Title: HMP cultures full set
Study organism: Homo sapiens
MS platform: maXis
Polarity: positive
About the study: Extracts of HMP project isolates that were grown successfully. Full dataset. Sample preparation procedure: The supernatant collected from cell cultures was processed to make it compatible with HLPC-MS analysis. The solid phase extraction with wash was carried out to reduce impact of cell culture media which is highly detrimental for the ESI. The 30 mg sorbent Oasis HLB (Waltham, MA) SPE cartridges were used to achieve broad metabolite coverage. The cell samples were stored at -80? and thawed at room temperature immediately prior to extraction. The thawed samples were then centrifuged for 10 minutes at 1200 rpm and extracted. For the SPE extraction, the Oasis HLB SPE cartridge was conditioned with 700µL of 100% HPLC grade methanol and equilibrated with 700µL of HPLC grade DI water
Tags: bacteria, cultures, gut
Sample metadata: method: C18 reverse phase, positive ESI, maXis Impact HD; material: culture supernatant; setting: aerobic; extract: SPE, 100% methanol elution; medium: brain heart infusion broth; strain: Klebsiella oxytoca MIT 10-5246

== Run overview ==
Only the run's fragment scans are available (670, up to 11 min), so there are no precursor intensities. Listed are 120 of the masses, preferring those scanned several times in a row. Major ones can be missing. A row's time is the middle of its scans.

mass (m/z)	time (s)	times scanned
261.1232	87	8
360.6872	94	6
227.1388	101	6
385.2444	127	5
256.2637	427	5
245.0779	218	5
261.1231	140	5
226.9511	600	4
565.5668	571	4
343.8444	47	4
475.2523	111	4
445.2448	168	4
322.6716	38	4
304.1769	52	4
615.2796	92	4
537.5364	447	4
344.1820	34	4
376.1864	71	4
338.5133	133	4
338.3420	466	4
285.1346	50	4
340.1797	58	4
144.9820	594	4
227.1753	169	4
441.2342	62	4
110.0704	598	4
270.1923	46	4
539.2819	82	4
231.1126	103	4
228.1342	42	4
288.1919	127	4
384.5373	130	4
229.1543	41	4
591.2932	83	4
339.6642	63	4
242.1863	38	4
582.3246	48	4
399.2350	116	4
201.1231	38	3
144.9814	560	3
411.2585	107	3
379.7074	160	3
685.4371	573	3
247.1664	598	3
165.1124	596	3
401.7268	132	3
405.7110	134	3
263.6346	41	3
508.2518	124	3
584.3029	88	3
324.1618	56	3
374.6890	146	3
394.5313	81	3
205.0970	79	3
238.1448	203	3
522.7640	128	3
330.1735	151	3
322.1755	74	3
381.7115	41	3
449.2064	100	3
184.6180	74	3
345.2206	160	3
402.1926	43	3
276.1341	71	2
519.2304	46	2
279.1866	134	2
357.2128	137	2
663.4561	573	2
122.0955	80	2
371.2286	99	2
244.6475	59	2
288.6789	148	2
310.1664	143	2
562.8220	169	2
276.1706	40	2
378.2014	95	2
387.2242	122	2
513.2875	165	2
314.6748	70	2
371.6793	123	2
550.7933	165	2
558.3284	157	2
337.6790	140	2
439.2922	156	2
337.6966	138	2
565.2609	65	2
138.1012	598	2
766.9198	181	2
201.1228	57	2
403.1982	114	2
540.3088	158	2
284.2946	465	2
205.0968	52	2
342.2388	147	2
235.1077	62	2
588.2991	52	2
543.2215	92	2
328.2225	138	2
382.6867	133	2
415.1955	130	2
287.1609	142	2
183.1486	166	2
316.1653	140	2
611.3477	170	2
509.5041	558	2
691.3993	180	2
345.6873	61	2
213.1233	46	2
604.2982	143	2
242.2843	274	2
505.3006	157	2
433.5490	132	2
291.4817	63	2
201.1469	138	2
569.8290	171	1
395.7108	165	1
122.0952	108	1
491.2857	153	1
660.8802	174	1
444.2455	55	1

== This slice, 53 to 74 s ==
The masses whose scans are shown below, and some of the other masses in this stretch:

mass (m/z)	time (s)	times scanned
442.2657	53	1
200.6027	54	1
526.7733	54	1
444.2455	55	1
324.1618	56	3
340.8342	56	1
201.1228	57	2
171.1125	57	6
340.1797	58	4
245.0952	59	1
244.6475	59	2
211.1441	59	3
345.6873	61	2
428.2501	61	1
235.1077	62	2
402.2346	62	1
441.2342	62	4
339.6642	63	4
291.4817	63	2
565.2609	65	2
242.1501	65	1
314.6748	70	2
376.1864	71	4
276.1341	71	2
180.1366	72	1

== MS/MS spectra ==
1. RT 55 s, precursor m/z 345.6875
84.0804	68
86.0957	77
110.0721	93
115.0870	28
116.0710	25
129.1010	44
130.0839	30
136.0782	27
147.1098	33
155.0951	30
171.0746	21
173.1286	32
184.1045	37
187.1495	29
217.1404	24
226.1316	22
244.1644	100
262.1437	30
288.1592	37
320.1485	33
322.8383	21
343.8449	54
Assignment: By mass alone: 116.0710 C5H10NO2+, 115.0870 C5H11N2O+, 86.0957 C5H12N+, 84.0804 C5H10N+. Possible markers: 86.0957 (leucine or isoleucine immonium), 84.0804 (lysine or pipecolate immonium).

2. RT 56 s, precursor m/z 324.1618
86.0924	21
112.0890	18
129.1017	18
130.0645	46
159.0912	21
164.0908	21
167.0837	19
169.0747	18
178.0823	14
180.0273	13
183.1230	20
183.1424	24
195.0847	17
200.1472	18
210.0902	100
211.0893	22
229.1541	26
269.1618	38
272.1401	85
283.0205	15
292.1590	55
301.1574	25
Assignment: Best ion formula, uncertain: C20H22NO3+. A better scan would help confirm this. Much of the strong signal is not assigned to this ion.

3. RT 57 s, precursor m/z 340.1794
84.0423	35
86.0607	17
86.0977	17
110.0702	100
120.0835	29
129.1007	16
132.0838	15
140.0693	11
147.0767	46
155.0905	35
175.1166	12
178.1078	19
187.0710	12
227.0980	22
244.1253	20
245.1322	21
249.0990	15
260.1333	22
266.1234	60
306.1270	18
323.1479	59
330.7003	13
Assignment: Best ion formula, uncertain: C18H22N5O2+. A better scan would help confirm this. Much of the strong signal is not assigned to this ion.

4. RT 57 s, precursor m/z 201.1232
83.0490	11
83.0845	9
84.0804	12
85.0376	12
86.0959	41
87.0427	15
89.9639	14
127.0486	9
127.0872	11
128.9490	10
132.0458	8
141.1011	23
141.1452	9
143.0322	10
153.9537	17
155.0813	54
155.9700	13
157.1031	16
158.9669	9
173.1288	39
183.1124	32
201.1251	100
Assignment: Mass differences fit H2O to 183.1124, CO to 173.1288, C2H6O to 155.0813, C2H4O2 to 141.1011. Candidate ion formulas, none certain: C9H17N2O3+ 0.90. The first would be C9H16N2O3 as [M+H]+. Under C9H17N2O3+: fragment formulas: 183.1124 C9H15N2O2+, 173.1288 C8H17N2O2+, 155.0813 C7H11N2O2+, 141.1011 C7H13N2O+, 127.0872 C6H11N2O+, 87.0427 C4H7O2+, 86.0959 C5H12N+, 84.0804 C5H10N+, 83.0845 C6H11+, 83.0490 C5H7O+.

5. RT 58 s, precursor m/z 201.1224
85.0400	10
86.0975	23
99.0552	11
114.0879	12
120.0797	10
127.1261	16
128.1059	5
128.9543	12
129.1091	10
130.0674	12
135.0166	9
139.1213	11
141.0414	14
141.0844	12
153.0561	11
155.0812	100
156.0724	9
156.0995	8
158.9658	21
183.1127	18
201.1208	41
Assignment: Ion C9H17N2O3+, likely [M+H]+ of C9H16N2O3; structure open. A better scan would help confirm this. Estimated probability 0.80.
Assigned peaks:
  201.1208 precursor
  183.1127 C9H15N2O2+ (H2O lost)
  155.0812 C7H11N2O2+ (C2H6O lost)
  141.0414 C6H7NO3+•
  128.1059 C7H14NO+ (C2H3NO2 lost)
  99.0552 C4H7N2O+ (C5H10O2 lost)
  85.0400 C3H5N2O+ (C6H12O2 lost)

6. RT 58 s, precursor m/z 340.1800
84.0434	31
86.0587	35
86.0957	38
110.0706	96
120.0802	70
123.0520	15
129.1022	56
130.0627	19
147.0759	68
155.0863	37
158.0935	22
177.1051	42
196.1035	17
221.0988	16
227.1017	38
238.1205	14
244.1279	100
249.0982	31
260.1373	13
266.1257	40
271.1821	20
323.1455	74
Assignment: By mass alone: 86.0957 C5H12N+, 86.0587 C4H8NO+. Possible markers: 86.0957 (leucine or isoleucine immonium).

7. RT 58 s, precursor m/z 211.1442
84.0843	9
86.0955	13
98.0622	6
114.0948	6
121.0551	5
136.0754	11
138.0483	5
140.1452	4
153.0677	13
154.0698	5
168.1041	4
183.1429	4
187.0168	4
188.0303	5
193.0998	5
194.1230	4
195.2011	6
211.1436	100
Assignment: Tentatively Cyclo(proline-leucine), CC(C)CC1NC(=O)C2CCCN2C1=O or a related isomer (C11H18N2O2, [M+H]+).

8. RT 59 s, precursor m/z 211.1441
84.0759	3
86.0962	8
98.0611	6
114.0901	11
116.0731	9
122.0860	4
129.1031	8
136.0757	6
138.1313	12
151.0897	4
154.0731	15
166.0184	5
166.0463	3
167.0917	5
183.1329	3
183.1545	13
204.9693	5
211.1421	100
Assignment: Tentatively Cyclo(proline-leucine), CC(C)CC1NC(=O)C2CCCN2C1=O or a related isomer (C11H18N2O2, [M+H]+).

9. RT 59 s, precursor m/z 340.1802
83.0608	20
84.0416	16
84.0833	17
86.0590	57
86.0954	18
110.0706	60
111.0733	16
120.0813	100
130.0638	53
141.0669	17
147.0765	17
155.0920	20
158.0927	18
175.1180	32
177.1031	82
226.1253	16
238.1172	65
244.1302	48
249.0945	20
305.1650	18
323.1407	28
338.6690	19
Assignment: By mass alone: 86.0954 C5H12N+, 86.0590 C4H8NO+, 83.0608 C4H7N2+. Possible markers: 86.0954 (leucine or isoleucine immonium).

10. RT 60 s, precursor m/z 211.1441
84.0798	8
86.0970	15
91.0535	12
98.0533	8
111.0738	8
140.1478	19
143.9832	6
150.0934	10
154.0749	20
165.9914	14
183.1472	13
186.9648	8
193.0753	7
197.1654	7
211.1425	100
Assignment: Ion C11H19N2O2+, likely [M+H]+ of C11H18N2O2; structure open.

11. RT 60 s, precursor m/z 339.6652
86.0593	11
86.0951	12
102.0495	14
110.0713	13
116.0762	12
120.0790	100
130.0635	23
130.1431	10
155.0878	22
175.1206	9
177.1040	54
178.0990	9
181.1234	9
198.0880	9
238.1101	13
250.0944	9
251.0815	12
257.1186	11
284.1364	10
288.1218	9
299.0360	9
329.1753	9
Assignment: By mass alone: 86.0951 C5H12N+, 86.0593 C4H8NO+.

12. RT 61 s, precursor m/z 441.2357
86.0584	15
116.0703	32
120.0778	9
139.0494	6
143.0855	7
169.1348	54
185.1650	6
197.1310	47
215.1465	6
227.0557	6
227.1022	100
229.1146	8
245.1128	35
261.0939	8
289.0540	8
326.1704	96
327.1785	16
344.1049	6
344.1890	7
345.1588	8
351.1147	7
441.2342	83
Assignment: Ion C20H33N4O7+, likely [M+H]+ of C20H32N4O7; structure open. Estimated probability 0.89.
Assigned peaks:
  441.2342 precursor
  326.1704 C15H24N3O5+ (C5H9NO2 lost)
  245.1128 C10H17N2O5+ (C10H16N2O2 lost)
  229.1146 C5H17N4O6+
  227.1022 C10H15N2O4+
  197.1310 C15H17+
  185.1650 C10H21N2O+
  143.0855 C11H11+
  139.0494 C6H7N2O2+
  116.0703 C5H10NO2+

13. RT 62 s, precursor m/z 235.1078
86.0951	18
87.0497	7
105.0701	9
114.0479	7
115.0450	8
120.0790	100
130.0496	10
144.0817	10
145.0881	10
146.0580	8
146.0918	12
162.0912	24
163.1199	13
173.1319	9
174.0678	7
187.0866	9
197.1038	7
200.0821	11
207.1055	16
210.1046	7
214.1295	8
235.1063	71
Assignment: The ion is C12H15N2O3+. A better scan would help confirm this.

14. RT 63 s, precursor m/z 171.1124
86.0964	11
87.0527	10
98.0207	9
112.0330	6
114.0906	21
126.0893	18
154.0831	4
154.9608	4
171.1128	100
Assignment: The ion is C8H15N2O2+. A better scan would help confirm this.

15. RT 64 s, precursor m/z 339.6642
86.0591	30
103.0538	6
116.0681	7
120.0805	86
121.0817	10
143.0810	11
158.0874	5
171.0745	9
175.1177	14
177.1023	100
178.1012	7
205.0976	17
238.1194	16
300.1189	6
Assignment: By mass alone: 103.0538 C8H7+, 86.0591 C4H8NO+.

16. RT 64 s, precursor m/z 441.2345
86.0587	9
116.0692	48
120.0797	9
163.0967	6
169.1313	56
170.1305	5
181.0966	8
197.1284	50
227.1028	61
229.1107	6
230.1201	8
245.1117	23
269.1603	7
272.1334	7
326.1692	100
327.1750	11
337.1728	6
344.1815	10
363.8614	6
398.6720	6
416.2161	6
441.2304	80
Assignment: Ion C20H33N4O7+, likely [M+H]+ of C20H32N4O7; structure open. Estimated probability 0.87.
Assigned peaks:
  441.2304 precursor
  344.1815 C15H26N3O6+ (C5H7NO lost)
  326.1692 C15H24N3O5+ (C5H9NO2 lost)
  245.1117 C10H17N2O5+ (C10H16N2O2 lost)
  227.1028 C10H15N2O4+
  197.1284 C10H17N2O2+
  181.0966 C9H13N2O2+

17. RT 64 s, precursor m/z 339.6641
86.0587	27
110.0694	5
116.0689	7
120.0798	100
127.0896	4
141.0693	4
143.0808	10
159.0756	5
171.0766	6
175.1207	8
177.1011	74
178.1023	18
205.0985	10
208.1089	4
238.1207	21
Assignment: By mass alone: 86.0587 C4H8NO+.

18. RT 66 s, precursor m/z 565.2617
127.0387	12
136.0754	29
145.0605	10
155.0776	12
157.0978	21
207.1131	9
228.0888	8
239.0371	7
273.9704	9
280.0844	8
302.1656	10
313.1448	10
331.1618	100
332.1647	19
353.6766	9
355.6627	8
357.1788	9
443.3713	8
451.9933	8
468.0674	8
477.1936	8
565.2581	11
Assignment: Best ion formula, uncertain: C25H37N6O9+. Estimated probability 0.58.
Structure candidates for C25H36N6O9 [M+H]+, most likely first:
  CC(NC(=O)C(N)Cc1ccc(O)cc1)C(=O)N1CCCC1C(=O)NC(CCC(N)=O)C(=O)NC(CO)C(=O)O (in silico), p=10%
  not listed, p=90%
Assigned peaks:
  565.2581 precursor
  477.1936 C22H29N4O8+ (C3H8N2O lost)
  357.1788 C20H25N2O4+
  280.0844 C19H10N3+
  207.1131 C11H15N2O2+
  157.0978 C7H13N2O2+
  145.0605 C5H9N2O3+
  136.0754 C8H10NO+
  127.0387 C6H7O3+

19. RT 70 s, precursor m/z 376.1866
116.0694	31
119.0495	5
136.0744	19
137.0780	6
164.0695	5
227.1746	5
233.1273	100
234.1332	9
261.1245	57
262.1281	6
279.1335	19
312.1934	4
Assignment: [M+H]+ of C19H25N3O5; probably Pro-Tyr-Pro, O=C(NC(Cc1ccc(O)cc1)C(=O)N1CCCC1C(=O)O)C1CCCN1 or a near isomer. Estimated probability 0.72.
Assigned peaks:
  279.1335 C14H19N2O4+ (C5H7NO lost)
  233.1273 C13H17N2O2+ (C6H9NO3 lost)
  164.0695 C9H10NO2+
  136.0744 C8H10NO+
  119.0495 C8H7O+
  116.0694 C5H10NO2+

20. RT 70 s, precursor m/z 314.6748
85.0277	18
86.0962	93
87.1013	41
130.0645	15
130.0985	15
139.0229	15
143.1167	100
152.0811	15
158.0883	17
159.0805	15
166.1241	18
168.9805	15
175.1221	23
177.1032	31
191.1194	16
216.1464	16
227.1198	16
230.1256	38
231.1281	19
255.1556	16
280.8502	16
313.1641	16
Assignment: By mass alone: 86.0962 C5H12N+, 85.0277 C4H5O2+. Possible markers: 86.0962 (leucine or isoleucine immonium).

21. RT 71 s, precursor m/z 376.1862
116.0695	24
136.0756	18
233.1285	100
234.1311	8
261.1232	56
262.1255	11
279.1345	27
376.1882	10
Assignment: [M+H]+ of C19H25N3O5; probably Pro-Tyr-Pro, O=C(NC(Cc1ccc(O)cc1)C(=O)N1CCCC1C(=O)O)C1CCCN1 or a near isomer. Estimated probability 0.73.
Assigned peaks:
  376.1882 precursor
  279.1345 C14H19N2O4+ (C5H7NO lost)
  261.1232 C14H17N2O3+ (C5H9NO2 lost)
  233.1285 C13H17N2O2+ (C6H9NO3 lost)
  136.0756 C8H10NO+
  116.0695 C5H10NO2+

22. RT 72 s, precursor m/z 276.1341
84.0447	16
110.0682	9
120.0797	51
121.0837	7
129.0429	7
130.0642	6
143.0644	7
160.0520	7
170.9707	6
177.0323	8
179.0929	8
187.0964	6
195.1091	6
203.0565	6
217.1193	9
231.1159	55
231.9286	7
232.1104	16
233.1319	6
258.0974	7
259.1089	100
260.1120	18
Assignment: Tentatively Cyclo(S-Phe-S-Gln), NC(=O)CCC1NC(=O)C(Cc2ccccc2)NC1=O or a related isomer (C14H17N3O3, [M+H]+). Estimated probability 0.60.
Assigned peaks:
  259.1089 C14H15N2O3+ (NH3 lost)
  130.0642 C9H8N+ (C5H10N2O3 lost)
  84.0447 C4H6NO+ (C10H12N2O2 lost)

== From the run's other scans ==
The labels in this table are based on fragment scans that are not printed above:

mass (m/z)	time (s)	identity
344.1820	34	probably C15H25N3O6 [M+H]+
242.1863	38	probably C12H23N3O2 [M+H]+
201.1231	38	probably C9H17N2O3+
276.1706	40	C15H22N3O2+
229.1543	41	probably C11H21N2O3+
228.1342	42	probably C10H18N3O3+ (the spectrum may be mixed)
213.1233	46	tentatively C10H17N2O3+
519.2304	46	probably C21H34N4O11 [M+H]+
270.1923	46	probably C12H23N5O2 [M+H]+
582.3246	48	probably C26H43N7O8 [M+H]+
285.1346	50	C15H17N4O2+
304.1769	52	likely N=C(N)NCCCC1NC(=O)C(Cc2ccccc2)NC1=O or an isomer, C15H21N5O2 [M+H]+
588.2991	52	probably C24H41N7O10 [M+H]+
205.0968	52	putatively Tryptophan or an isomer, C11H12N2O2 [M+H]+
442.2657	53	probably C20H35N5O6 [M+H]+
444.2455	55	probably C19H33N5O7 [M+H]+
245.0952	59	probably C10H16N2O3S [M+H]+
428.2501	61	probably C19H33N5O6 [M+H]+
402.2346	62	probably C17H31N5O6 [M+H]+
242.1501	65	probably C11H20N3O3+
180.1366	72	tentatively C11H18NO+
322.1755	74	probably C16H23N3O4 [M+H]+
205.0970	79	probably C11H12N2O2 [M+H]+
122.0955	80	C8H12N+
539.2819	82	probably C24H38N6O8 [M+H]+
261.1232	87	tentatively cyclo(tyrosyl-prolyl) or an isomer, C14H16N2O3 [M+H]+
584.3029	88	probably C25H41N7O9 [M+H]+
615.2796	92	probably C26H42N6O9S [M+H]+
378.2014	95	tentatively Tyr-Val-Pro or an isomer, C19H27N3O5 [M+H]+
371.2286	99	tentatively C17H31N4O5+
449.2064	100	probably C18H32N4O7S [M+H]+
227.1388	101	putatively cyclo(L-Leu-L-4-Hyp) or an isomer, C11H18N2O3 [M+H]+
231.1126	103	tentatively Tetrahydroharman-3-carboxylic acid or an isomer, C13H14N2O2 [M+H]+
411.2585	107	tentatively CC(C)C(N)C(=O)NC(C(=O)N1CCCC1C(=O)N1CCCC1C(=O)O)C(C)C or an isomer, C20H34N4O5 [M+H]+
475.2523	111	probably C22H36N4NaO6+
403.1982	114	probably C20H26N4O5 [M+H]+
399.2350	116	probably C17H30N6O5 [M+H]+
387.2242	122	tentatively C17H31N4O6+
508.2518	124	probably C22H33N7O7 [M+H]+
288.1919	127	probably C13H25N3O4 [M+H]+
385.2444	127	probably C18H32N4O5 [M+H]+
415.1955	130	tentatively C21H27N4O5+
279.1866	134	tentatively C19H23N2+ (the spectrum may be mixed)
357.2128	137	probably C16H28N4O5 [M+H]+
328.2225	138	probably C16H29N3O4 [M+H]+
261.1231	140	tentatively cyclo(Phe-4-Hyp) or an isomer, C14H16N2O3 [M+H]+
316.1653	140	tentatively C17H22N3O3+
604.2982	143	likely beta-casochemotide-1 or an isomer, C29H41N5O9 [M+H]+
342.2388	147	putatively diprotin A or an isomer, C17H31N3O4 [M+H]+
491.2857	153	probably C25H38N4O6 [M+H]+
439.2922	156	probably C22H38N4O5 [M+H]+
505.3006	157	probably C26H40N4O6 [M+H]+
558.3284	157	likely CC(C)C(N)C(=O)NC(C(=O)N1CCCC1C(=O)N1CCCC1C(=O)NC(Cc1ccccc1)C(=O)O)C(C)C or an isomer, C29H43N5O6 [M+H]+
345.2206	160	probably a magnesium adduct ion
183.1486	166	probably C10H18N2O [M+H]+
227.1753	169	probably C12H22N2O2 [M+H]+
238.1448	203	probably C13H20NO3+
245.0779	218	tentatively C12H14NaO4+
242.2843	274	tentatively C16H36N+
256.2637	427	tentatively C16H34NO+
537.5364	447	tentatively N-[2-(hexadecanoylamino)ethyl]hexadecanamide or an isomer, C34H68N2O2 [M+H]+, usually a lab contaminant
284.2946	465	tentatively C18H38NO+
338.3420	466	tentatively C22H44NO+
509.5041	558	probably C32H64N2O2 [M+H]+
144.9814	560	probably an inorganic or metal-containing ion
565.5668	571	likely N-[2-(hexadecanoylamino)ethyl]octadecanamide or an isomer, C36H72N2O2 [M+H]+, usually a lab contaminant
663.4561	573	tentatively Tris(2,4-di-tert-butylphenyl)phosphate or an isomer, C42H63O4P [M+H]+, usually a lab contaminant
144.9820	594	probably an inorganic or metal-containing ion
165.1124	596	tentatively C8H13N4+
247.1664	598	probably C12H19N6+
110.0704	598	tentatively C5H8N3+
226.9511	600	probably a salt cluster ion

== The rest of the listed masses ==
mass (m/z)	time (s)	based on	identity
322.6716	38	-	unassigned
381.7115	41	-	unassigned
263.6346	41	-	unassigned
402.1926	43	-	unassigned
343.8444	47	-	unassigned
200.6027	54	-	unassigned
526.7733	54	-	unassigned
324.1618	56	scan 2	tentatively C20H22NO3+ (the spectrum may be mixed)
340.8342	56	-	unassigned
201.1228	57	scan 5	probably C9H16N2O3 [M+H]+
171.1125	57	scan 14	probably C8H15N2O2+
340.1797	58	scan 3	tentatively C18H22N5O2+ (the spectrum may be mixed)
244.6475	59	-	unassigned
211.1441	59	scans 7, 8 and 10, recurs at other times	tentatively Cyclo(proline-leucine) or an isomer, C11H18N2O2 [M+H]+ (perhaps background, or a peak's tail)
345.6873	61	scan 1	unassigned
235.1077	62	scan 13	probably C12H15N2O3+
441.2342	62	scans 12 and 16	probably C20H32N4O7 [M+H]+
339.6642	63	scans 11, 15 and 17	unassigned
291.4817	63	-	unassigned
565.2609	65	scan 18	tentatively C25H37N6O9+
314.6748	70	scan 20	unassigned
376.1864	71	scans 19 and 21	likely Pro-Tyr-Pro or an isomer, C19H25N3O5 [M+H]+
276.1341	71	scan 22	tentatively Cyclo(S-Phe-S-Gln) or an isomer, C14H17N3O3 [M+H]+
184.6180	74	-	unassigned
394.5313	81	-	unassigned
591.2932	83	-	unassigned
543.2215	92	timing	probably [2M+Na]+ of the molecule that gives 261.1232 (tentatively cyclo(tyrosyl-prolyl) or an isomer)
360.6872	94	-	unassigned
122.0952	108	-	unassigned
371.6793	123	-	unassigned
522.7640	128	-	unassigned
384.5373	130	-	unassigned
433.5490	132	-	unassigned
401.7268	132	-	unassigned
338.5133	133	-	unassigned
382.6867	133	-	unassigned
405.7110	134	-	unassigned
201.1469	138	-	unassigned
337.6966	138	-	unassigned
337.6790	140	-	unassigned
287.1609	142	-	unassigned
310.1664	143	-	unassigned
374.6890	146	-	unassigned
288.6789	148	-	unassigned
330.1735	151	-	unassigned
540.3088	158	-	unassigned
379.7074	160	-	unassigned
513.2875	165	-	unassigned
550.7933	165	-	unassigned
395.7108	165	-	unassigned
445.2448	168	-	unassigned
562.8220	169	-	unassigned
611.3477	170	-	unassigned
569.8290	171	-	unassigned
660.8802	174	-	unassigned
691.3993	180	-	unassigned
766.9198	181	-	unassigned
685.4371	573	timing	probably [M+Na]+ of the molecule that gives 663.4561 (tentatively Tris(2,4-di-tert-butylphenyl)phosphate or an isomer), usually a lab contaminant
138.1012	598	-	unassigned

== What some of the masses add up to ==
- At 87 s, 2 masses probably come from one molecule, tentatively cyclo(tyrosyl-prolyl) or an isomer (C14H16N2O3): 261.1232 [M+H]+ and 543.2215 [2M+Na]+.
- At 573 s, 2 masses probably come from one molecule, tentatively Tris(2,4-di-tert-butylphenyl)phosphate or an isomer (C42H63O4P), usually a lab contaminant: 663.4561 [M+H]+ and 685.4371 [M+Na]+.